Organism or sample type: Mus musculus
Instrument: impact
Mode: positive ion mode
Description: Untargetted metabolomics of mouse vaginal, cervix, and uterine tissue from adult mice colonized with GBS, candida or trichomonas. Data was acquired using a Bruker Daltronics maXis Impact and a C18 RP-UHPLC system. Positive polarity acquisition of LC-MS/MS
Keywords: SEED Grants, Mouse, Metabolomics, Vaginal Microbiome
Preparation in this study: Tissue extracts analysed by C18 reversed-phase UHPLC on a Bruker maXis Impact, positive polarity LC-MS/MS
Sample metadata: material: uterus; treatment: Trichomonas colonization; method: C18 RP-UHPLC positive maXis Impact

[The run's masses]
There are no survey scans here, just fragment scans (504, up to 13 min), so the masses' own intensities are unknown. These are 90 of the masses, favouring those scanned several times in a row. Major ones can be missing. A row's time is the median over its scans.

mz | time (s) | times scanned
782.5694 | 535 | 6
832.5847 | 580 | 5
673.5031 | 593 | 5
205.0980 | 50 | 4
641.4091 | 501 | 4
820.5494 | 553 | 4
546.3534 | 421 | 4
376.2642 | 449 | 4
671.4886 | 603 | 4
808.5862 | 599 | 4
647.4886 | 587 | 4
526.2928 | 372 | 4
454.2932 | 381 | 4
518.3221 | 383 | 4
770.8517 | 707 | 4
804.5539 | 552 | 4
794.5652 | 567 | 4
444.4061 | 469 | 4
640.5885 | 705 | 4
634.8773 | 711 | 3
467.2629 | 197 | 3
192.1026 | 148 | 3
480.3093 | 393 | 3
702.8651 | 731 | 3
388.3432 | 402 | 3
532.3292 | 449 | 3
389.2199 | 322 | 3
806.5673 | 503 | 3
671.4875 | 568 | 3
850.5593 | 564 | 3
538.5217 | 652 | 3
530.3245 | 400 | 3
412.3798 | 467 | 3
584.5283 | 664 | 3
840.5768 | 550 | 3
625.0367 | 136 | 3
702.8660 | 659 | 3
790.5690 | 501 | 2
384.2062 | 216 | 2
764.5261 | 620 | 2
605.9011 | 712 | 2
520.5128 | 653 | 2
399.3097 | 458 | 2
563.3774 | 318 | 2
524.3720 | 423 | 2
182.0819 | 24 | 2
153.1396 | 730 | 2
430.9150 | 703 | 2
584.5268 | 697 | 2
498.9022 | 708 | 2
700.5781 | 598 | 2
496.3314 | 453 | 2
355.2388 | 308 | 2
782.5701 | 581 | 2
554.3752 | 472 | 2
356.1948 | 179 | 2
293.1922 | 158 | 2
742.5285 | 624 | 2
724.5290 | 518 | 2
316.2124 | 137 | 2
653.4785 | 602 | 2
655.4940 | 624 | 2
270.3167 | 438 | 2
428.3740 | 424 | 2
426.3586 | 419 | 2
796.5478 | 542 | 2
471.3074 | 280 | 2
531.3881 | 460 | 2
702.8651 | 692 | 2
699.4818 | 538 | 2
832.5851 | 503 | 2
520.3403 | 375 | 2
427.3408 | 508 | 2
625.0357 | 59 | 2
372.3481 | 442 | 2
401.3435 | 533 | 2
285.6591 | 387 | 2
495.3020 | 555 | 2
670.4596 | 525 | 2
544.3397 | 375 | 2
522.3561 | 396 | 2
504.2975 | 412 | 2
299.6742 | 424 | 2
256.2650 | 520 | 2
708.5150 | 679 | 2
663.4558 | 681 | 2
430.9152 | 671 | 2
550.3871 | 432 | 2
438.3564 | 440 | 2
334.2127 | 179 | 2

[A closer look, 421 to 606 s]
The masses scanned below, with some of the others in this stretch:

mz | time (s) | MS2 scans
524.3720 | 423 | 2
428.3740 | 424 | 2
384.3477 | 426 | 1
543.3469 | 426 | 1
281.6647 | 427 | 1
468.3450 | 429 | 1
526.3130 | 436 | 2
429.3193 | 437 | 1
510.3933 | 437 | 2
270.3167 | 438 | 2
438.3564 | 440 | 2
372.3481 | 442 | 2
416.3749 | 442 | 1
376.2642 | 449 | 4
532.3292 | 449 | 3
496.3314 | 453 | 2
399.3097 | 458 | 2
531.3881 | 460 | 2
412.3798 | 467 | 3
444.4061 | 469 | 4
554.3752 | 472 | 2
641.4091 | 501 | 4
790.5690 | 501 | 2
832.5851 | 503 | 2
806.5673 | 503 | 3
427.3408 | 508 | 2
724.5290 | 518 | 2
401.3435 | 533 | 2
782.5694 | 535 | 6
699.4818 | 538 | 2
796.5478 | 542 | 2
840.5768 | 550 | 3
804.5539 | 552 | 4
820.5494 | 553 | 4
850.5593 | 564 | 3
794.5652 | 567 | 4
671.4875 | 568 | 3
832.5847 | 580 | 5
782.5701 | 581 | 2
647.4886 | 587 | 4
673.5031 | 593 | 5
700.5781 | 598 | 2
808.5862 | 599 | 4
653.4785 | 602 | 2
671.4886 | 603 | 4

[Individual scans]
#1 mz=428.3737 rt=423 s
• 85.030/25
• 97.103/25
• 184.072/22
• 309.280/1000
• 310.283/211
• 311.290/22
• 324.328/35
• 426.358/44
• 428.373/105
[M]+ of C25H50NO4; a weak lead is CCCCCCCCC=CCCCCCCCC(=O)OCC[N+](C)(CCO)CCO or something close to it.
Peak assignments:
- 309.280 C20H37O2+
- 428.373 C25H50NO4+ (precursor)

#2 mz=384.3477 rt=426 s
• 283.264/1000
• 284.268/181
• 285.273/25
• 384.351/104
Ion formula probably C23H46NO3+.
Peak assignments:
- 283.264 C18H35O2+
- 384.351 C23H46NO3+ (precursor)

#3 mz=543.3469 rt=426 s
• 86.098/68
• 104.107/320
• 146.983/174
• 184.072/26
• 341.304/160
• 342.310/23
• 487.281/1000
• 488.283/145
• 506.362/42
Fragments with one fitting formula: 104.107 C5H14NO+, 86.098 C5H12N+.

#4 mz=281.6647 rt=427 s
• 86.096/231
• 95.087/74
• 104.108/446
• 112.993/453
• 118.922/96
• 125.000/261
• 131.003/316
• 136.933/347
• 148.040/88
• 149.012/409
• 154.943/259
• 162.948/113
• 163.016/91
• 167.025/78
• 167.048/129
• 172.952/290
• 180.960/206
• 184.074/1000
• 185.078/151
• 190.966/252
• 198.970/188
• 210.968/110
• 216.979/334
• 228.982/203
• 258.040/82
No confident match or formula.

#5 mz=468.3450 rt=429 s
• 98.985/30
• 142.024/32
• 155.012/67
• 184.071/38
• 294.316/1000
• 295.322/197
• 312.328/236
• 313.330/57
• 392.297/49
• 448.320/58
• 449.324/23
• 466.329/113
Likely the lipid LPE O-18:0 (C23H50NO6P, [M+H]+).
Peak assignments:
- 155.012 C3H8O5P+
- 294.316 C20H40N+
- 312.328 C20H42NO+
- 392.297 C20H43NO4P+ (loss of C3H8O2)

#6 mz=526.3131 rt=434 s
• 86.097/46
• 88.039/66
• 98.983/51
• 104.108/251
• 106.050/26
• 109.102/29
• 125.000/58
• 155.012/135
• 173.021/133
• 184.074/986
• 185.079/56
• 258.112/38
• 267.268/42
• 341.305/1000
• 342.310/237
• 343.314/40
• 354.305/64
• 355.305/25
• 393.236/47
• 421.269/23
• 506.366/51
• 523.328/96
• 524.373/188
Tentatively the lipid LPS 18:0 (C24H48NO9P, [M+H]+).
Peak assignments:
- 86.097 C5H12N+
- 88.039 C3H6NO2+
- 98.983 H4O4P+
- 104.108 C5H14NO+
- 125.000 C2H6O4P+
- 155.012 C3H8O5P+
- 173.021 C3H10O6P+
- 184.074 C5H15NO4P+
- 267.268 C18H35O+
- 341.305 C21H41O3+

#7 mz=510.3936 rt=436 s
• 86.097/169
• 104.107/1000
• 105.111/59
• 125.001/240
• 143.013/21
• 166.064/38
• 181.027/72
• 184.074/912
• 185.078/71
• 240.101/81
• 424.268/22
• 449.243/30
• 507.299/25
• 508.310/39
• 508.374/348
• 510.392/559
Ion C26H57NO6P+, likely [M+H]+ of C26H56NO6P; structure open. Likely class: Glycerophospholipids.
Peak assignments:
- 86.097 C5H12N+
- 104.107 C5H14NO+
- 125.001 C2H6O4P+
- 181.027 C5H10O5P+
- 184.074 C5H15NO4P+
- 240.101 C8H19NO5P+
- 510.392 C26H57NO6P+ (precursor)

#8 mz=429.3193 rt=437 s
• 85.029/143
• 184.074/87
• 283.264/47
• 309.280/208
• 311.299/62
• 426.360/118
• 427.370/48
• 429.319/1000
Losses from the precursor: C6H10O4 to 283.264. Fragments with one fitting formula: 85.029 C4H5O2+.

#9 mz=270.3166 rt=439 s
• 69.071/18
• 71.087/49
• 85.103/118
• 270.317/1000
The ion is C18H40N+. A better scan would help confirm this.

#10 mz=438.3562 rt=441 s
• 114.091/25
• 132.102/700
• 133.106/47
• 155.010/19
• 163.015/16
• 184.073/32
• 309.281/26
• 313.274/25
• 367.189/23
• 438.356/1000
Ion C24H49NNaO4+, likely [M+Na]+ of C24H49NO4; structure open.
Peak assignments:
- 132.102 C6H14NO2+
- 438.356 C24H49NNaO4+ (precursor)
Possible structures for C24H49NO4 [M+Na]+ (probability):
- CCCCCCCCCCCCCCCCCC(=O)OCCN(CCO)CCO 0.46
- other 0.54

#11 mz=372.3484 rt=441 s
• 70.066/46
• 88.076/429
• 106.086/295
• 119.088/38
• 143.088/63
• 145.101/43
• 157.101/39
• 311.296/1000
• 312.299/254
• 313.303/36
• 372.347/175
[M+H]+ of C22H45NO3; a weak lead is N,N-bis(2-hydroxyethyl)octadecanamide, CCCCCCCCCCCCCCCCCC(=O)N(CCO)CCO or something close to it.
Peak assignments:
- 70.066 C4H8N+
- 88.076 C4H10NO+
- 106.086 C4H12NO2+
- 145.101 C11H13+
- 311.296 C20H39O2+ (loss of C2H7NO)
- 372.347 C22H46NO3+ (precursor)
Possible structures for C22H45NO3 [M+H]+ (probability):
- N,N-bis(2-hydroxyethyl)octadecanamide, CCCCCCCCCCCCCCCCCC(=O)N(CCO)CCO 0.35
- 2-(2-hydroxyethylamino)ethyl octadecanoate, CCCCCCCCCCCCCCCCCC(=O)OCCNCCO 0.04
- other 0.61

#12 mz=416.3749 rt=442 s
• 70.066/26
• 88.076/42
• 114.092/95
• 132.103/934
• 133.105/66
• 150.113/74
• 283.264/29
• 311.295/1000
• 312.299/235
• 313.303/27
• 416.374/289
Appears at about the same time as scan 10, and the two masses fit one molecule, C24H49NO4, as [M+Na]+ there and [M+H]+ here. [M+H]+ of C24H49NO4; a weak lead is CCCCCCCCCCCCCCCCCC(=O)OCCN(CCO)CCO or something close to it. Likely class: Fatty Acyls.
Peak assignments:
- 88.076 C4H10NO+
- 114.092 C6H12NO+
- 132.103 C6H14NO2+
- 150.113 C6H16NO3+
- 311.295 C20H39O2+
- 416.374 C24H50NO4+ (precursor)

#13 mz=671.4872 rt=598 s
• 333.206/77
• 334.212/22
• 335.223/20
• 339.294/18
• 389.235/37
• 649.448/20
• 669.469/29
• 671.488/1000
Ion C39H68NaO7+, likely [M+Na]+ of C39H68O7; structure open. A better scan would help confirm this.
Peak assignments:
- 389.235 C23H33O5+
- 671.488 C39H68NaO7+ (precursor)

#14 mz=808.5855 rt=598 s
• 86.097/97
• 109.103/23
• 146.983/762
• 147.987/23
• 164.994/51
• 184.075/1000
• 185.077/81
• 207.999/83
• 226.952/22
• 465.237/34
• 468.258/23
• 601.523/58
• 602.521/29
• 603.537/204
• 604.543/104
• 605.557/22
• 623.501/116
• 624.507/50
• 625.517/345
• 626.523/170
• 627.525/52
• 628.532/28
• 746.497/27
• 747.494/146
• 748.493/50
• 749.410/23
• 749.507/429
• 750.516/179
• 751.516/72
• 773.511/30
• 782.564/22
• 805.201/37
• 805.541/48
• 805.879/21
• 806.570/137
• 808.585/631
The ion is C44H84NNaO8P+. Likely class: Glycerophospholipids. A better scan would help confirm this.
Peak assignments:
- 86.097 C5H12N+
- 146.983 C2H5NaO4P+
- 207.999 C3H8NNaO6P+
- 749.507 C41H75NaO8P+ (loss of C3H9N)
- 808.585 C44H84NNaO8P+ (precursor)

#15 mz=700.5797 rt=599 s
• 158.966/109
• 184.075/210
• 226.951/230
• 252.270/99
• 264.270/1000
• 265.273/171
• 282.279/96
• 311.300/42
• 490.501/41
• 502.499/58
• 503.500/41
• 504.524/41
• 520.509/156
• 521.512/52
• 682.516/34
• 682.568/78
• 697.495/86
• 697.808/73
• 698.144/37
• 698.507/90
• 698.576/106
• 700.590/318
Tentatively the lipid HexCer 34:1;O2 (C40H77NO8, [M+H]+).
Peak assignments:
- 252.270 C17H34N+
- 264.270 C18H34N+
- 282.279 C18H36NO+
- 490.501 C33H64NO+
- 502.499 C34H64NO+
- 520.509 C34H66NO2+
- 682.568 C40H76NO7+ (loss of H2O)

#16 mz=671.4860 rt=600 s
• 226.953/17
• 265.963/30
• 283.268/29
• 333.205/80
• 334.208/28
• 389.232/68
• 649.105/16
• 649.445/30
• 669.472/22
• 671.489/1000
Ion formula probably C39H68NaO7+. A better scan would help confirm this.

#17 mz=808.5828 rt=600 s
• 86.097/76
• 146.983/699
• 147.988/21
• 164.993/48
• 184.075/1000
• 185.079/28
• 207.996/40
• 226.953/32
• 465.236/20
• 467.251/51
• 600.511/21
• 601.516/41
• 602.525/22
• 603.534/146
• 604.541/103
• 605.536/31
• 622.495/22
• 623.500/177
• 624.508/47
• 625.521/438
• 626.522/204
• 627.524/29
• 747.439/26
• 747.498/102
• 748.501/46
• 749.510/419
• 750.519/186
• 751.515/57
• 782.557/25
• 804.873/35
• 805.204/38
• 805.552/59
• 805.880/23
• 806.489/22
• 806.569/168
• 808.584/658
Tentatively the lipid PC 38:6 (C46H80NO8P, [M+H]+). The selected precursor is its M+2 isotope peak.

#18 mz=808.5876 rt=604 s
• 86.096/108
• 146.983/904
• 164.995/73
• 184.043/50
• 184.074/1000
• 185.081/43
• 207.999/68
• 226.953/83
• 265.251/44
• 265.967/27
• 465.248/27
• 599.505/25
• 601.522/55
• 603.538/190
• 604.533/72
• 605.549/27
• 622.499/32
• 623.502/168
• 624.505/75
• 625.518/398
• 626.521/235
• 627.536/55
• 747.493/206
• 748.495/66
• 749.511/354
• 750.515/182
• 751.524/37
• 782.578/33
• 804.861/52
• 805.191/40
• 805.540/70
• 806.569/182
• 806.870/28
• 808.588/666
Ion formula probably C44H84NNaO8P+. Likely class: Glycerophospholipids. A better scan would help confirm this.
Peak assignments:
- 86.096 C5H12N+
- 146.983 C2H5NaO4P+
- 185.081 C9H13O4+
- 207.999 C3H8NNaO6P+
- 265.251 C16H34NaO+
- 749.511 C41H75NaO8P+ (loss of C3H9N)
- 808.588 C44H84NNaO8P+ (precursor)

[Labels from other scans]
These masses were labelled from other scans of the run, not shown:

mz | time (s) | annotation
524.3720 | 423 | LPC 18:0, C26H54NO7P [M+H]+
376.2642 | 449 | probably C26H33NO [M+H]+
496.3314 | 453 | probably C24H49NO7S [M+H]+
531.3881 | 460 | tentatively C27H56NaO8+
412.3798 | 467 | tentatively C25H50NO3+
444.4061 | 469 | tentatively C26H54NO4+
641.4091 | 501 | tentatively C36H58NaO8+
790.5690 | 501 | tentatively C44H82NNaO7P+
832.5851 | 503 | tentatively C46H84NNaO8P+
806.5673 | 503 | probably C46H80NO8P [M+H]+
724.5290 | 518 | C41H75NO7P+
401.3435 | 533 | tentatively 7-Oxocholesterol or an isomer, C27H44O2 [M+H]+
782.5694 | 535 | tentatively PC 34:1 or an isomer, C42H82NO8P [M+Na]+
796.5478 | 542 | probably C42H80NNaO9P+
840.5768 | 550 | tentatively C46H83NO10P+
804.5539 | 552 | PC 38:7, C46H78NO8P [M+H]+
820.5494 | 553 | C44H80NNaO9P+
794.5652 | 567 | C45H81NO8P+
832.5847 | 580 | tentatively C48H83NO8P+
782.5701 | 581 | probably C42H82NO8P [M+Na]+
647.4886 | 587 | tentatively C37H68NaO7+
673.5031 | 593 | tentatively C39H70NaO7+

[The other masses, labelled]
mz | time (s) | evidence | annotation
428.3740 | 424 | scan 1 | tentatively CCCCCCCCC=CCCCCCCCC(=O)OCC[N+](C)(CCO)CCO or an isomer, C25H50NO4 [M]+, usually a lab contaminant
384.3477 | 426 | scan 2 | tentatively C23H46NO3+
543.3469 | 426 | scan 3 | unknown
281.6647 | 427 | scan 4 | unknown
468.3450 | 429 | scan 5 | likely LPE O-18:0, C23H50NO6P [M+H]+
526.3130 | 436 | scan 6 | tentatively LPS 18:0, C24H48NO9P [M+H]+
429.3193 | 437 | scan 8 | unknown
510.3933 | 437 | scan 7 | probably C26H56NO6P [M+H]+
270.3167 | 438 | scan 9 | probably C18H40N+
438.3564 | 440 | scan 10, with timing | probably [M+Na]+ of the molecule that gives 416.3749 (tentatively CCCCCCCCCCCCCCCCCC(=O)OCCN(CCO)CCO or an isomer), usually a lab contaminant
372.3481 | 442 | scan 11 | tentatively N,N-bis(2-hydroxyethyl)octadecanamide or an isomer, C22H45NO3 [M+H]+, usually a lab contaminant
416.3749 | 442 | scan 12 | tentatively CCCCCCCCCCCCCCCCCC(=O)OCCN(CCO)CCO or an isomer, C24H49NO4 [M+H]+, usually a lab contaminant
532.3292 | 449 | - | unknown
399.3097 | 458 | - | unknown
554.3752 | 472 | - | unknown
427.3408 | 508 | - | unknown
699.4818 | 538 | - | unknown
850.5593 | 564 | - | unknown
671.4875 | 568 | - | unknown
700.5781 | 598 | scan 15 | tentatively HexCer 34:1;O2, C40H77NO8 [M+H]+
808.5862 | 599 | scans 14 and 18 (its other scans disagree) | probably C44H84NNaO8P+
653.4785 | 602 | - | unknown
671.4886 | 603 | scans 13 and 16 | probably C39H68O7 [M+Na]+

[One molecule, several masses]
- At 442 s, 2 masses probably come from one molecule, tentatively CCCCCCCCCCCCCCCCCC(=O)OCCN(CCO)CCO or an isomer (C24H49NO4), usually a lab contaminant: 416.3749 [M+H]+ and 438.3564 [M+Na]+.